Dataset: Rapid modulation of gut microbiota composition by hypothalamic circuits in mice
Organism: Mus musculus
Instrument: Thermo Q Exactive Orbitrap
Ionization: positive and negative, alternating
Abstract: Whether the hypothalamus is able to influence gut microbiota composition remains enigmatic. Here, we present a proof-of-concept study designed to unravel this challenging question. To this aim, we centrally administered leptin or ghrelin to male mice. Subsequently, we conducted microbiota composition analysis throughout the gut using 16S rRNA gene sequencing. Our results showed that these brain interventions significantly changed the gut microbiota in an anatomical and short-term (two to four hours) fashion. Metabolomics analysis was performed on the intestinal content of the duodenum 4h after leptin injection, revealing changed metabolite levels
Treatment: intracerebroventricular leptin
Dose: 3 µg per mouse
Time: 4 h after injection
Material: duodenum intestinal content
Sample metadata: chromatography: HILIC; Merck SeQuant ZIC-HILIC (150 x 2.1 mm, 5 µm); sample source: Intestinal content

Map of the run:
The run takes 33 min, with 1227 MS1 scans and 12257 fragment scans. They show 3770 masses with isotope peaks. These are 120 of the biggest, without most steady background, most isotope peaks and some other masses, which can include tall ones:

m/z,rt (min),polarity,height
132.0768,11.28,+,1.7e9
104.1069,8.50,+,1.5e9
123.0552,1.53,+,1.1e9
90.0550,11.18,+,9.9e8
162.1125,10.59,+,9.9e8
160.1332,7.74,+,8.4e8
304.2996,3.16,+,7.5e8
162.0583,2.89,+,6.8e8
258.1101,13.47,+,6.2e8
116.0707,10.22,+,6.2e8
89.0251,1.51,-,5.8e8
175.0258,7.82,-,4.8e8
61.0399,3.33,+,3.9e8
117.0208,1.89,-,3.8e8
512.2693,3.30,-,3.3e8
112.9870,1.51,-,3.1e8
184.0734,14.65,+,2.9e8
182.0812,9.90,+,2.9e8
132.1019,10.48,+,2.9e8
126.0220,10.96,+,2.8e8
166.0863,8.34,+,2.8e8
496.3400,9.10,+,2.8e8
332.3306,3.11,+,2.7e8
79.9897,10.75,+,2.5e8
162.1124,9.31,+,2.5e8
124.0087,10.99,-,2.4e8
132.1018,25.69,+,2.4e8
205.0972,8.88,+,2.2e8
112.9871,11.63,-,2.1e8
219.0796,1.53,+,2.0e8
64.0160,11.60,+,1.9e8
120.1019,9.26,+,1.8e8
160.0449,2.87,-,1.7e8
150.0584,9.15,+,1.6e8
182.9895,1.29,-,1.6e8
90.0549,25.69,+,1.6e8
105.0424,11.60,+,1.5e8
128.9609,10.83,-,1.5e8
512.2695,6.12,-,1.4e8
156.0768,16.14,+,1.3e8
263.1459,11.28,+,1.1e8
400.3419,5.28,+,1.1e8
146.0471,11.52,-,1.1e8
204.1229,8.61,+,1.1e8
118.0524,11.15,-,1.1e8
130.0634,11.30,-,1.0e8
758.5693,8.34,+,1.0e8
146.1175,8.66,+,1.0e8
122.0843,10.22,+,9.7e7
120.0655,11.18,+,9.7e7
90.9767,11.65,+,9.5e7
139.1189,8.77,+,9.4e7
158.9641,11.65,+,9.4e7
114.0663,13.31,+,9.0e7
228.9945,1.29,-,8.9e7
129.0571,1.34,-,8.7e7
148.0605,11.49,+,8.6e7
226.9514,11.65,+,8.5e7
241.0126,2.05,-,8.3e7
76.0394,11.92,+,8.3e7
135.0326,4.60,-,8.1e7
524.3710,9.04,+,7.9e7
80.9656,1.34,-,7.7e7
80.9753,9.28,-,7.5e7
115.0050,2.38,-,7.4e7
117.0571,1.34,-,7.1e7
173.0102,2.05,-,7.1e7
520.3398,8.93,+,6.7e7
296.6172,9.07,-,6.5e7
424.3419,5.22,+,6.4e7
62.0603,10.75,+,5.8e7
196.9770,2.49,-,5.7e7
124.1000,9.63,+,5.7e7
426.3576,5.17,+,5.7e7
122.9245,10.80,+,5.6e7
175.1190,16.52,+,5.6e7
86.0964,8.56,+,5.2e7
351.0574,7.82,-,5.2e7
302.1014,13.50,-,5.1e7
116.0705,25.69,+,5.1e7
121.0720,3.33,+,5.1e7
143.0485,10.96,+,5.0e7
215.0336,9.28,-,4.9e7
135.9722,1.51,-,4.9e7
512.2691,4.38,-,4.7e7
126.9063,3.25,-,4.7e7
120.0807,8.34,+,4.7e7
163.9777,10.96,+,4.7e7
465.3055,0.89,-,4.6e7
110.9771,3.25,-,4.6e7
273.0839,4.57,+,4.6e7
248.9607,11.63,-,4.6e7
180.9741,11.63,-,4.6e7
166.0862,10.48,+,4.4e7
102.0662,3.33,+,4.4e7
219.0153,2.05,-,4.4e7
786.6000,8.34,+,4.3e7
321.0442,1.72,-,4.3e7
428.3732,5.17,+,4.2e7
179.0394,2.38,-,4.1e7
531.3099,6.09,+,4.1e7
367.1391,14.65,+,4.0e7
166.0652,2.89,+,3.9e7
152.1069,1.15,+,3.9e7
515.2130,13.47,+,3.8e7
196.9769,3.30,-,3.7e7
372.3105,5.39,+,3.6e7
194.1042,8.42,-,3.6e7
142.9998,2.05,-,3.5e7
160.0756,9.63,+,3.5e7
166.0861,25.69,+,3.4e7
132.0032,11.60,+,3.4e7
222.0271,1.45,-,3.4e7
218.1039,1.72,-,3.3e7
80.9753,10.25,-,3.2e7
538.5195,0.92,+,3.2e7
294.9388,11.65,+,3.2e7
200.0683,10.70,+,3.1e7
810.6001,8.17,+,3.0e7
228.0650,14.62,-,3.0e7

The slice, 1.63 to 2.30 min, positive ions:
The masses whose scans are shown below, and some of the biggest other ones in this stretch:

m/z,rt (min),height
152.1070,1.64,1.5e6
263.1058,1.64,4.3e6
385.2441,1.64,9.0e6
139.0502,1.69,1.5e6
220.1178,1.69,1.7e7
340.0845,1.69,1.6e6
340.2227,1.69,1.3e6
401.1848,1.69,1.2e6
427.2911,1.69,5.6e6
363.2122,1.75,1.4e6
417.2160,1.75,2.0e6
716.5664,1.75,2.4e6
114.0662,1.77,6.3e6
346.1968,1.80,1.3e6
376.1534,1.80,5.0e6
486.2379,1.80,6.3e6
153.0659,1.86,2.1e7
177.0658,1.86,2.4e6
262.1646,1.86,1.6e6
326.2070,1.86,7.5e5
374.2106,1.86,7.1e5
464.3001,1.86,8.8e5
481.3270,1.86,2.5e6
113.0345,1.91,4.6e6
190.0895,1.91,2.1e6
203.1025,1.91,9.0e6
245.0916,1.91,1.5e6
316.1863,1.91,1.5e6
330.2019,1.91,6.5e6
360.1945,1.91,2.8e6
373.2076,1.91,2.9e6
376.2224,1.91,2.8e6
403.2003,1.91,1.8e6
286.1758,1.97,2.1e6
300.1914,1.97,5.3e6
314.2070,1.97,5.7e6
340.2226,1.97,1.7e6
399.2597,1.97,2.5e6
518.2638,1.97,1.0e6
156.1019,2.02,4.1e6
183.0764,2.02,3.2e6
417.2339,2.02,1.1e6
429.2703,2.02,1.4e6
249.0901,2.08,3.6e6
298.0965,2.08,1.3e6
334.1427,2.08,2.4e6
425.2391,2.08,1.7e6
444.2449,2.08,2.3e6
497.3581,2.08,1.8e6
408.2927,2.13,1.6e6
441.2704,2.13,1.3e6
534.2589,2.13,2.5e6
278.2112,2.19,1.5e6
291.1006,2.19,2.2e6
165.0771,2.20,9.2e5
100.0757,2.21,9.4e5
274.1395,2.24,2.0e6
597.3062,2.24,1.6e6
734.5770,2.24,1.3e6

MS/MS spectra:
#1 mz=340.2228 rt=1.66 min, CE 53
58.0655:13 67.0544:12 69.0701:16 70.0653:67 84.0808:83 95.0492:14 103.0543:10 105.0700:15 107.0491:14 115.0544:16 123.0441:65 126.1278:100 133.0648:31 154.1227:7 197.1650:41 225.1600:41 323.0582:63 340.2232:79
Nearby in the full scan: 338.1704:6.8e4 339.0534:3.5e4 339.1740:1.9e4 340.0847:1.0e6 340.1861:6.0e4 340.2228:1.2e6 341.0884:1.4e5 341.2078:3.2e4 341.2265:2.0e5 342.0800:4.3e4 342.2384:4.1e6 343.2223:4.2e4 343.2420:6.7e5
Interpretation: Ranked ion formulas (unconfirmed): C17H30N3O4+ 0.84. The first would be C17H29N3O4 as [M+H]+. Under C17H30N3O4+: fragments: 225.1600 C12H21N2O2+, 197.1650 C11H21N2O+, 154.1227 C9H16NO+, 133.0648 C9H9O+, 126.1278 C8H16N+, 123.0441 C7H7O2+, 115.0544 C9H7+, 107.0491 C7H7O+, 105.0700 C8H9+, 103.0543 C8H7+, 95.0492 C6H7O+, 84.0808 C5H10N+, 70.0653 C4H8N+, 69.0701 C5H9+, 67.0544 C5H7+, 58.0655 C3H8N+.

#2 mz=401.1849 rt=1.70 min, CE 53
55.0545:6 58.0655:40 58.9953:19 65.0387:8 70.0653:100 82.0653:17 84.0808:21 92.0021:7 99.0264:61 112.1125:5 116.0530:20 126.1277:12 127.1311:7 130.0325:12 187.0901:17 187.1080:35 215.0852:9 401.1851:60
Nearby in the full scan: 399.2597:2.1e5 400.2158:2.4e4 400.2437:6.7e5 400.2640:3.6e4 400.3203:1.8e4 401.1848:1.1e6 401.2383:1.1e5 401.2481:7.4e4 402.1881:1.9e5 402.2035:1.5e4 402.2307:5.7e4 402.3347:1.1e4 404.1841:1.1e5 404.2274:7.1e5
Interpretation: Small ions: 126.1277 C8H16N+, 84.0808 C5H10N+, 82.0653 C5H8N+, 70.0653 C4H8N+, 65.0387 C5H5+, 58.0655 C3H8N+, 55.0545 C4H7+. Ranked ion formulas (unconfirmed): C17H29N4O5S+ 0.42.

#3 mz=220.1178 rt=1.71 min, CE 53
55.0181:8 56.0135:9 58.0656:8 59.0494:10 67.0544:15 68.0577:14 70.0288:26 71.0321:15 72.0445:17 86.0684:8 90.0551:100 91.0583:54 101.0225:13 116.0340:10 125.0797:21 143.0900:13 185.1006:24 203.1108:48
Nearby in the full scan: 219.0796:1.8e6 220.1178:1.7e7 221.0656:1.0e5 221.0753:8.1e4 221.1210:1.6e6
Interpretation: Likely pantothenic acid, CC(C)(CO)C(O)C(=O)NCCC(=O)O (C9H17NO5, [M+H]+).
Peaks:
- 116.0340 C4H6NO3+ (piece *C(=O)NCCC(=O)O)
- 101.0225 C4H5O3+
- 90.0551 C3H8NO2+
- 72.0445 C3H6NO+
- 70.0288 C3H4NO+
- 67.0544 C5H7+
- 59.0494 C3H7O+
- 58.0656 C3H8N+
- 56.0135 C2H2NO+
- 55.0181 C3H3O+
Candidates for C9H17NO5 [M+H]+, with the chance of each:
- pantothenic acid, CC(C)(CO)C(O)C(=O)NCCC(=O)O: 0.80
- 3-[(2,4-dihydroxy-4-methylpentanoyl)amino]propanoic acid, CC(C)(O)CC(O)C(=O)NCCC(=O)O: 0.03
- something else: 0.17

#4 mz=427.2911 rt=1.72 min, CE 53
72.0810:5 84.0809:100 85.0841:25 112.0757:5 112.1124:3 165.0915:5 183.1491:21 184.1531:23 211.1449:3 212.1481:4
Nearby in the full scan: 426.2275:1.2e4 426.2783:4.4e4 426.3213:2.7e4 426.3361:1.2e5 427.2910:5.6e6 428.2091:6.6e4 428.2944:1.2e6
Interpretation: Small ions: 84.0809 C5H10N+, 72.0810 C4H10N+. Ranked ion formulas (unconfirmed): C21H39N4O5+ 0.11.

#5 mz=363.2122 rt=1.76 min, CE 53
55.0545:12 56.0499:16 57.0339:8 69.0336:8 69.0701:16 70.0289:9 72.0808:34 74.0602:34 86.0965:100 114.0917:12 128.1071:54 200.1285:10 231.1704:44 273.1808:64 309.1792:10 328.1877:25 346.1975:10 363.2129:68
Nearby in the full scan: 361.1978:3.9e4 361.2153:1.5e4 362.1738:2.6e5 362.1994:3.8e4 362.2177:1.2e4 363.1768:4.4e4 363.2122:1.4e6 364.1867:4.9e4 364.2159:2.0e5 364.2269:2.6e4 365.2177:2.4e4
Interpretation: Formula C16H30N2O7 ([M+H]+), rings plus double bonds: 3. No structure assigned.
Peaks:
- 363.2129 C16H31N2O7+ precursor
- 273.1808 C13H25N2O4+ (C3H6O3 lost)
- 231.1704 C11H23N2O3+
- 200.1285 C10H18NO3+
- 128.1071 C7H14NO+
- 114.0917 C6H12NO+
- 86.0965 C5H12N+
- 74.0602 C3H8NO+
- 72.0808 C4H10N+
- 70.0289 C3H4NO+
- 69.0701 C5H9+
- 69.0336 C4H5O+
- 57.0339 C3H5O+
- 56.0499 C3H6N+
- 55.0545 C4H7+

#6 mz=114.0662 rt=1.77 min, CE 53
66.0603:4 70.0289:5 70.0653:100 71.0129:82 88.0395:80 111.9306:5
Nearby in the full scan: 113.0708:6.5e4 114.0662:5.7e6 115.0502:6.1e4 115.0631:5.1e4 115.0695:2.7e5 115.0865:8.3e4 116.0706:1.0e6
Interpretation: C4H8N3O+; most likely C4H7N3O as [M+H]+. No structure assigned. Some main peaks are unassigned, so the spectrum may be mixed.

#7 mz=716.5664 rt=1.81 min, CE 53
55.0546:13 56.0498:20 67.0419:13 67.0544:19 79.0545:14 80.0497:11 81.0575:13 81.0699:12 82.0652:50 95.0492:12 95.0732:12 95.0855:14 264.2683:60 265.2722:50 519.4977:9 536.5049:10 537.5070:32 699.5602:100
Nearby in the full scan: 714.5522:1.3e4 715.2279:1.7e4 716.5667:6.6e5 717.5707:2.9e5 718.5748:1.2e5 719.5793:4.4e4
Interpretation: Ion formula probably C40H78NO9+.
Peaks:
- 536.5049 C34H66NO3+
- 264.2683 C18H34N+
- 95.0855 C7H11+
- 95.0492 C6H7O+
- 82.0652 C5H8N+
- 81.0699 C6H9+
- 80.0497 C5H6N+
- 79.0545 C6H7+
- 67.0544 C5H7+
- 56.0498 C3H6N+
- 55.0546 C4H7+

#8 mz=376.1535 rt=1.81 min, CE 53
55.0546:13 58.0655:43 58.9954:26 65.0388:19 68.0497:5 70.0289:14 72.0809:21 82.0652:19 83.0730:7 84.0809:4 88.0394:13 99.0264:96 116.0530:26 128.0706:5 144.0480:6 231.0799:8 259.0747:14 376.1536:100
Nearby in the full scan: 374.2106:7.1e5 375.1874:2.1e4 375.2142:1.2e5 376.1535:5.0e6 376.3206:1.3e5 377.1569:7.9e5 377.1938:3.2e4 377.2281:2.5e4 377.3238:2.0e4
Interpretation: Ion C15H26N3O6S+; neutral C15H25N3O6S, RDBE 5; structure open.
Peaks:
- 376.1536 C15H26N3O6S+ precursor
- 259.0747 C10H15N2O4S+
- 231.0799 C9H15N2O3S+
- 144.0480 C6H10NOS+
- 128.0706 C6H10NO2+
- 116.0530 C5H10NS+
- 99.0264 C5H7S+
- 88.0394 C3H6NO2+
- 84.0809 C5H10N+
- 82.0652 C5H8N+
- 72.0809 C4H10N+
- 70.0289 C3H4NO+
- 68.0497 C4H6N+
- 65.0388 C5H5+
- 58.9954 C2H3S+
- 58.0655 C3H8N+
- 55.0546 C4H7+

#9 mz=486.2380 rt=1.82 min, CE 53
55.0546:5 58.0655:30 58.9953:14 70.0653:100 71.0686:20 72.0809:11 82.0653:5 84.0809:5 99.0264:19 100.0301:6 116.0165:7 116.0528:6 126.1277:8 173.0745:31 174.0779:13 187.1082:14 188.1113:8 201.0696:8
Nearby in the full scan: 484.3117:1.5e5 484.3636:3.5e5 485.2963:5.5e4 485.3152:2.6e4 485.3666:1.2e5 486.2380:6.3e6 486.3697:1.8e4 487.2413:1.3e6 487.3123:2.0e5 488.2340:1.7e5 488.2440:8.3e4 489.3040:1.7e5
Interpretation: Small ions: 126.1277 C8H16N+, 84.0809 C5H10N+, 72.0809 C4H10N+, 70.0653 C4H8N+, 58.0655 C3H8N+, 55.0546 C4H7+.

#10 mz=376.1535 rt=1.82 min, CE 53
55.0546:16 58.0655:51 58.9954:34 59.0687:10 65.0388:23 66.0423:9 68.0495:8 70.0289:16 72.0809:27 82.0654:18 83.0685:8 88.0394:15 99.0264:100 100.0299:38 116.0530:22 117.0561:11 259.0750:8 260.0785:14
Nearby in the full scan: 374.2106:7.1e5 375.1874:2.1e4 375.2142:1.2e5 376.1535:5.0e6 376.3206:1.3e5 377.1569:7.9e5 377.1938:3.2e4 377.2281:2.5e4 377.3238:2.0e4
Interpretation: Small ions: 88.0394 C3H6NO2+, 82.0654 C5H8N+, 72.0809 C4H10N+, 70.0289 C3H4NO+, 68.0495 C4H6N+, 65.0388 C5H5+, 58.0655 C3H8N+, 55.0546 C4H7+.

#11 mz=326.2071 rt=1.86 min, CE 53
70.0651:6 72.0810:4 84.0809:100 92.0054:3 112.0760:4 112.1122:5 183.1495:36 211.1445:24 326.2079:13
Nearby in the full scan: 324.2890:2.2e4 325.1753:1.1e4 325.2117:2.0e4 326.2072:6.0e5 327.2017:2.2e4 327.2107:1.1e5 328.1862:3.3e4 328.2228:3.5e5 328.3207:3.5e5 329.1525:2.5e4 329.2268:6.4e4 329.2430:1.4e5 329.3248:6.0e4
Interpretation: Ion formula probably C16H28N3O4+.
Peaks:
- 326.2079 C16H28N3O4+ precursor
- 211.1445 C11H19N2O2+
- 183.1495 C10H19N2O+
- 112.1122 C7H14N+
- 112.0760 C6H10NO+
- 84.0809 C5H10N+
- 72.0810 C4H10N+
- 70.0651 C4H8N+

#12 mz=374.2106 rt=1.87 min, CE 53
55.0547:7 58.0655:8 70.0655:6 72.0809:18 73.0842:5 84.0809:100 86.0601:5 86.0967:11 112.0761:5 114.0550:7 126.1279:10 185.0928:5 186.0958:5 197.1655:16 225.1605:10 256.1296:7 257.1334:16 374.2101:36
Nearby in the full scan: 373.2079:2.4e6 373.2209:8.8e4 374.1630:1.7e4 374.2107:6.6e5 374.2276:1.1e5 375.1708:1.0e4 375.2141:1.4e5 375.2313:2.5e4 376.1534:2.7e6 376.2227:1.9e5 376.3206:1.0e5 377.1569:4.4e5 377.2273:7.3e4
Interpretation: C16H29N4O6+; most likely C16H28N4O6 as [M+H]+. No structure assigned. What was isolated is the M+1 isotope of that ion.

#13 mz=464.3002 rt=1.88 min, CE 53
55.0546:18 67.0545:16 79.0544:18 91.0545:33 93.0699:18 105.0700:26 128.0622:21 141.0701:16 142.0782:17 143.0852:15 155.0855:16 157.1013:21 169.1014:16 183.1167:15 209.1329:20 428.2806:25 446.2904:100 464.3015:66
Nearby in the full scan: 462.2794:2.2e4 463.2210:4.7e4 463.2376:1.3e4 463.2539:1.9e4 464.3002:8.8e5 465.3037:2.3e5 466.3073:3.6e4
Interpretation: Ion formula C26H42NO6+; adduct and structure open.
Peaks:
- 464.3015 C26H42NO6+ precursor
- 446.2904 C26H40NO5+ (H2O lost)
- 428.2806 C26H38NO4+ (2 H2O lost)
- 209.1329 C16H17+
- 183.1167 C14H15+
- 169.1014 C13H13+
- 157.1013 C12H13+
- 155.0855 C12H11+
- 143.0852 C11H11+
- 142.0782 C11H10+•
- 141.0701 C11H9+
- 128.0622 C10H8+•
- 105.0700 C8H9+
- 93.0699 C7H9+
- 91.0545 C7H7+
- 79.0544 C6H7+
- 67.0545 C5H7+
- 55.0546 C4H7+

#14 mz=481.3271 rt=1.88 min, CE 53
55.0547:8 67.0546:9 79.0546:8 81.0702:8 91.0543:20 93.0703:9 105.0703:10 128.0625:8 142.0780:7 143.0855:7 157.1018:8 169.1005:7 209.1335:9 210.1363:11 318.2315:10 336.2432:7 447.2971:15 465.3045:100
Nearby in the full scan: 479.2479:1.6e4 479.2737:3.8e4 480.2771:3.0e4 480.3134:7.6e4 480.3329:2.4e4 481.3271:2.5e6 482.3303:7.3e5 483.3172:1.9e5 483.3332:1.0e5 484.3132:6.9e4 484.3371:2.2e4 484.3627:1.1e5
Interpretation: Ion formula C26H45N2O6+; adduct and structure open. A better scan would help confirm this.

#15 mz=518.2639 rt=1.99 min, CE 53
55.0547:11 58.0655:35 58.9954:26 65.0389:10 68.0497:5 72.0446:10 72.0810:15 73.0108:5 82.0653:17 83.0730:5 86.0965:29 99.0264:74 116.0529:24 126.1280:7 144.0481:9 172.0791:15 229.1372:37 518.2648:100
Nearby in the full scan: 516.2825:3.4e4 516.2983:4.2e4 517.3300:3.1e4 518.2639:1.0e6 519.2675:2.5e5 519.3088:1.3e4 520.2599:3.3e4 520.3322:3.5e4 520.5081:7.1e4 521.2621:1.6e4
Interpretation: Small ions: 126.1280 C8H16N+, 86.0965 C5H12N+, 82.0653 C5H8N+, 72.0810 C4H10N+, 72.0446 C3H6NO+, 68.0497 C4H6N+, 65.0389 C5H5+, 58.0655 C3H8N+, 55.0547 C4H7+. Ranked ion formulas (unconfirmed): C31H37FN3OS+ 0.40.

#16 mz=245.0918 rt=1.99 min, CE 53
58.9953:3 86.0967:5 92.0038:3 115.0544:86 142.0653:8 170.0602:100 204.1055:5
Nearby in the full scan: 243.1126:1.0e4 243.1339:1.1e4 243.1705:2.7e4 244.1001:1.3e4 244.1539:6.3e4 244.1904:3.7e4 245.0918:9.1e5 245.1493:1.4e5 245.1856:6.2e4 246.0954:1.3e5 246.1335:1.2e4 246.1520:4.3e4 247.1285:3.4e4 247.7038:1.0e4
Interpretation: C13H13N2O3+; most likely C13H12N2O3 as [M+H]+. No structure assigned.
Peaks:
- 170.0602 C11H8NO+ (C2H5NO2 lost)
- 142.0653 C10H8N+
- 115.0544 C9H7+
Candidates for C13H12N2O3 [M+H]+, with the chance of each:
- 2-[3-(1H-indol-2-yl)prop-2-enoylamino]acetic acid, O=C(O)CNC(=O)C=Cc1cc2ccccc2[nH]1: 0.21
- Indolyl-3-acryloylglycine, O=C(O)CNC(=O)C=Cc1c[nH]c2ccccc12: 0.18
- something else: 0.61

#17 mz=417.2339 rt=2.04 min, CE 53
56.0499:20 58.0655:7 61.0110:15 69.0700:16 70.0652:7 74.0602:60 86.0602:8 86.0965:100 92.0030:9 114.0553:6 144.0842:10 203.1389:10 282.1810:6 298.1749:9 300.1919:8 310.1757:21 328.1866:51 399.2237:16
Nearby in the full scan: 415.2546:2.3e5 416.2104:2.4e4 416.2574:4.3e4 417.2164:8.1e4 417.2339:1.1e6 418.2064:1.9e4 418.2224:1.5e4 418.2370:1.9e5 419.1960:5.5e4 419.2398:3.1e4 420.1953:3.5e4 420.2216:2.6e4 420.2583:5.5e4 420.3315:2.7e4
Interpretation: C18H33N4O7+; most likely C18H32N4O7 as [M+H]+. No structure assigned.
Peaks:
- 399.2237 C18H31N4O6+ (H2O lost)
- 328.1866 C15H26N3O5+ (C3H7NO2 lost)
- 310.1757 C15H24N3O4+
- 300.1919 C14H26N3O4+
- 282.1810 C14H24N3O3+
- 203.1389 C9H19N2O3+
- 114.0553 C5H8NO2+
- 86.0965 C5H12N+
- 86.0602 C4H8NO+
- 74.0602 C3H8NO+
- 70.0652 C4H8N+
- 69.0700 C5H9+
- 58.0655 C3H8N+
- 56.0499 C3H6N+
Candidates for C18H32N4O7 [M+H]+, with the chance of each:
- CCC(C)C(NC(=O)C(NC(=O)C(C)NC(C)=O)C(C)O)C(=O)NC(C)C(=O)O (in silico): 0.17
- something else: 0.83

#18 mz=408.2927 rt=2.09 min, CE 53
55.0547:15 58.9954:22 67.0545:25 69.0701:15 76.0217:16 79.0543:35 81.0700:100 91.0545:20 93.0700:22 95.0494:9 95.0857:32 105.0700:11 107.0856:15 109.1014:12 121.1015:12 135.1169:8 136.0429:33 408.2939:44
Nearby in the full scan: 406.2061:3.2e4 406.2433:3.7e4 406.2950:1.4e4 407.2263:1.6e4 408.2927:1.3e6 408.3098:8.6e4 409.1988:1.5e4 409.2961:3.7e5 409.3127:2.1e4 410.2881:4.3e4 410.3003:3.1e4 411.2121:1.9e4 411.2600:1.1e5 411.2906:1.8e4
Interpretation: C24H42NO2S+; most likely C24H41NO2S as [M+H]+. No structure assigned.
Peaks:
- 408.2939 C24H42NO2S+ precursor
- 136.0429 C4H10NO2S+
- 135.1169 C10H15+
- 121.1015 C9H13+
- 109.1014 C8H13+
- 107.0856 C8H11+
- 105.0700 C8H9+
- 95.0857 C7H11+
- 95.0494 C6H7O+
- 93.0700 C7H9+
- 91.0545 C7H7+
- 81.0700 C6H9+
- 79.0543 C6H7+
- 76.0217 C2H6NS+
- 69.0701 C5H9+
- 67.0545 C5H7+
- 58.9954 C2H3S+
- 55.0547 C4H7+
Candidates for C24H41NO2S [M+H]+, with the chance of each:
- COC(=O)C(N)CSCC=C(C)CCC=C(C)CCC=C(C)CCC=C(C)C: 0.35
- COC(=O)C(CS)NCC=C(C)CCC=C(C)CCC=C(C)CCC=C(C)C: 0.04
- COC(=O)C(N)CSC(C=C(C)CCC=C(C)C)CC=C(C)CCC=C(C)C: 0.03
- something else: 0.58

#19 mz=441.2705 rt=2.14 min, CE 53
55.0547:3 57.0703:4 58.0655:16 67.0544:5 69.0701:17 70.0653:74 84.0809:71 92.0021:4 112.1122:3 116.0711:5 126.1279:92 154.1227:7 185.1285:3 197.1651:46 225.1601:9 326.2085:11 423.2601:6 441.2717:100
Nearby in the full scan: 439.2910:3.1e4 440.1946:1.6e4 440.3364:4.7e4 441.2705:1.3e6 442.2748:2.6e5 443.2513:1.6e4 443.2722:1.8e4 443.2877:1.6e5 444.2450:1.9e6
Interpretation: Best formula C21H36N4O6 as [M+H]+; not identified further.
Peaks:
- 441.2717 C21H37N4O6+ precursor
- 423.2601 C21H35N4O5+ (H2O lost)
- 326.2085 C16H28N3O4+
- 225.1601 C12H21N2O2+
- 197.1651 C11H21N2O+
- 154.1227 C9H16NO+
- 126.1279 C8H16N+
- 116.0711 C5H10NO2+
- 84.0809 C5H10N+
- 70.0653 C4H8N+
- 69.0701 C5H9+
- 67.0544 C5H7+
- 58.0655 C3H8N+

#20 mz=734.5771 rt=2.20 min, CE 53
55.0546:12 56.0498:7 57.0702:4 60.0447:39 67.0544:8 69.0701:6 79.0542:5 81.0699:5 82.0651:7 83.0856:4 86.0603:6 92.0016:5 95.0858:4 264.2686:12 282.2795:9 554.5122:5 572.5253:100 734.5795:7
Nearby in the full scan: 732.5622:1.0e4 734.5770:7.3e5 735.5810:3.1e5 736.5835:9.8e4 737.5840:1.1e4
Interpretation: Ion formula C40H80NO10+; adduct and structure open.
Peaks:
- 734.5795 C40H80NO10+ precursor
- 572.5253 C34H70NO5+
- 282.2795 C18H36NO+
- 264.2686 C18H34N+
- 86.0603 C4H8NO+
- 82.0651 C5H8N+
- 81.0699 C6H9+
- 79.0542 C6H7+
- 69.0701 C5H9+
- 67.0544 C5H7+
- 60.0447 C2H6NO+
- 57.0702 C4H9+
- 56.0498 C3H6N+
- 55.0546 C4H7+

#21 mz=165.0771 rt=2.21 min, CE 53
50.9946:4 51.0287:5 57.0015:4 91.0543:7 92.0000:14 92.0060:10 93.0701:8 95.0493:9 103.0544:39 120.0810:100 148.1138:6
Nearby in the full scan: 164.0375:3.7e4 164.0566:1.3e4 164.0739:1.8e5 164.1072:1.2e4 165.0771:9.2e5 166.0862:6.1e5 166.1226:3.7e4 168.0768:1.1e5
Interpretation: Ion formula C7H9N4O+; adduct and structure open. A better scan would help confirm this. Some main peaks are unassigned, so the spectrum may be mixed.

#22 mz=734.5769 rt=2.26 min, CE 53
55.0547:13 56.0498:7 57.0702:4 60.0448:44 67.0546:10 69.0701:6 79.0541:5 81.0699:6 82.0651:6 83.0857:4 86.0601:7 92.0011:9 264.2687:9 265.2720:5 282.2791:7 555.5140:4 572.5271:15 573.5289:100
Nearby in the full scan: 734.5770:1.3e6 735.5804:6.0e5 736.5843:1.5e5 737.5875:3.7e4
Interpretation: Ion formula probably C40H80NO10+.

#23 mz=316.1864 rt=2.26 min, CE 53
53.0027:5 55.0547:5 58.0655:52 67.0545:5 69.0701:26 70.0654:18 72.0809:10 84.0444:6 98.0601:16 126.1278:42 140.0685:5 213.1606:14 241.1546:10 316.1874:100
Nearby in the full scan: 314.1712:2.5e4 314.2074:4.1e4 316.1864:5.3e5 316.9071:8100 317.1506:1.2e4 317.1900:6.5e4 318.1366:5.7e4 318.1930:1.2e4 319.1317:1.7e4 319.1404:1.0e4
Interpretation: Formula C14H25N3O5 ([M+H]+), rings plus double bonds: 4. No structure assigned.
Peaks:
- 316.1874 C14H26N3O5+ precursor
- 241.1546 C12H21N2O3+ (C2H5NO2 lost)
- 213.1606 C11H21N2O2+
- 126.1278 C8H16N+
- 98.0601 C5H8NO+
- 84.0444 C4H6NO+
- 72.0809 C4H10N+
- 70.0654 C4H8N+
- 69.0701 C5H9+
- 67.0545 C5H7+
- 58.0655 C3H8N+
- 55.0547 C4H7+
- 53.0027 C3HO+

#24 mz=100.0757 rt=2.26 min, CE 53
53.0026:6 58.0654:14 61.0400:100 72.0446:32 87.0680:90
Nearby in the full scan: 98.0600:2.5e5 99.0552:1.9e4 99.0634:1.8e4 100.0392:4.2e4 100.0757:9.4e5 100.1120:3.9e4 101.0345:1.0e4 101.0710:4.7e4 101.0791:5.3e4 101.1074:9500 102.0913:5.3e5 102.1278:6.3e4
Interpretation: Ion formula C5H10NO+; adduct and structure open.
Peaks:
- 72.0446 C3H6NO+ (C2H4 lost)
- 58.0654 C3H8N+ (C2H2O lost)
- 53.0026 C3HO+

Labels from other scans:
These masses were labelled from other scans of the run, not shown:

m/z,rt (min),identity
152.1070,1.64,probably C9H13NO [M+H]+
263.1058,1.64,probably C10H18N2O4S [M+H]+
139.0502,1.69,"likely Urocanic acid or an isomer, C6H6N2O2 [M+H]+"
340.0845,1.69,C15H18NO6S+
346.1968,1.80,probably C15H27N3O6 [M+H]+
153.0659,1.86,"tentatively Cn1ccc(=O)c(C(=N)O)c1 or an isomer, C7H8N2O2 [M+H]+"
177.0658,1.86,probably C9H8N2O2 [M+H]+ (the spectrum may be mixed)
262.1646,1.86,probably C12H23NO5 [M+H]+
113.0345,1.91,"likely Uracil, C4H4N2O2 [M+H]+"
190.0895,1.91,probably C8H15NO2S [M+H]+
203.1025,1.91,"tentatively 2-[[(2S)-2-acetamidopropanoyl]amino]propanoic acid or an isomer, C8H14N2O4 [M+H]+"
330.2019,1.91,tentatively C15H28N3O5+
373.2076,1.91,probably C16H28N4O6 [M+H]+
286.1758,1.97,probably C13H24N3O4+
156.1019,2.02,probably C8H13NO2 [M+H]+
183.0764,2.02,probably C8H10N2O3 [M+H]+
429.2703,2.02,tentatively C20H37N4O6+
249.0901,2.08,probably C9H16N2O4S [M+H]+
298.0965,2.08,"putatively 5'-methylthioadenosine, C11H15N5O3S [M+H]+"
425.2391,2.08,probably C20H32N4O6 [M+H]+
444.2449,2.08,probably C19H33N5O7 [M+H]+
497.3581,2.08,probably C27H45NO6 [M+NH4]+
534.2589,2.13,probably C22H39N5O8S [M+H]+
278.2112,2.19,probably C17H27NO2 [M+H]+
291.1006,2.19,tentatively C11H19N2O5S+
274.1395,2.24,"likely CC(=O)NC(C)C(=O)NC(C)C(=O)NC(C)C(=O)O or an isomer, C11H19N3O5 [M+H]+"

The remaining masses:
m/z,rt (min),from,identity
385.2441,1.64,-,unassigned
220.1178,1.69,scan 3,"likely pantothenic acid, C9H17NO5 [M+H]+"
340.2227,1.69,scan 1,unassigned
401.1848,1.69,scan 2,unassigned
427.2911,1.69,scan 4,unassigned
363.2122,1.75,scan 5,probably C16H30N2O7 [M+H]+
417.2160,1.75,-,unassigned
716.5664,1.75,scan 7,tentatively C40H78NO9+
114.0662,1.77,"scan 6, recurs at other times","probably C4H7N3O [M+H]+ (the spectrum may be mixed) (perhaps background, or a peak's tail)"
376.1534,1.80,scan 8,C15H26N3O6S+
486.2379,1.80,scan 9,unassigned
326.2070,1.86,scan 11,tentatively C16H28N3O4+
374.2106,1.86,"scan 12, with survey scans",probably an isotope peak of 373.2076
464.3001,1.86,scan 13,C26H42NO6+
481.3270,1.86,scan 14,probably C26H45N2O6+
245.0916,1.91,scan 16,probably C13H12N2O3 [M+H]+
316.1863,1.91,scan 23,probably C14H25N3O5 [M+H]+
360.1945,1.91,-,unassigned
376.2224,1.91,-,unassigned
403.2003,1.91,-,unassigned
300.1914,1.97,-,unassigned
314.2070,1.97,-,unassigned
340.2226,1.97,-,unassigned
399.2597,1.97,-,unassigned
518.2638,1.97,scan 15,unassigned
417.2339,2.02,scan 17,probably C18H32N4O7 [M+H]+
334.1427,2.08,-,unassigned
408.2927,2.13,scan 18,probably C24H41NO2S [M+H]+
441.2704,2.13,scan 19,probably C21H36N4O6 [M+H]+
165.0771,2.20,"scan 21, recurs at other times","probably C7H9N4O+ (the spectrum may be mixed) (perhaps background, or a peak's tail)"
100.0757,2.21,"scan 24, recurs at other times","C5H10NO+ (perhaps background, or a peak's tail)"
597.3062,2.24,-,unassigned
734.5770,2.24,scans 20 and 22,C40H80NO10+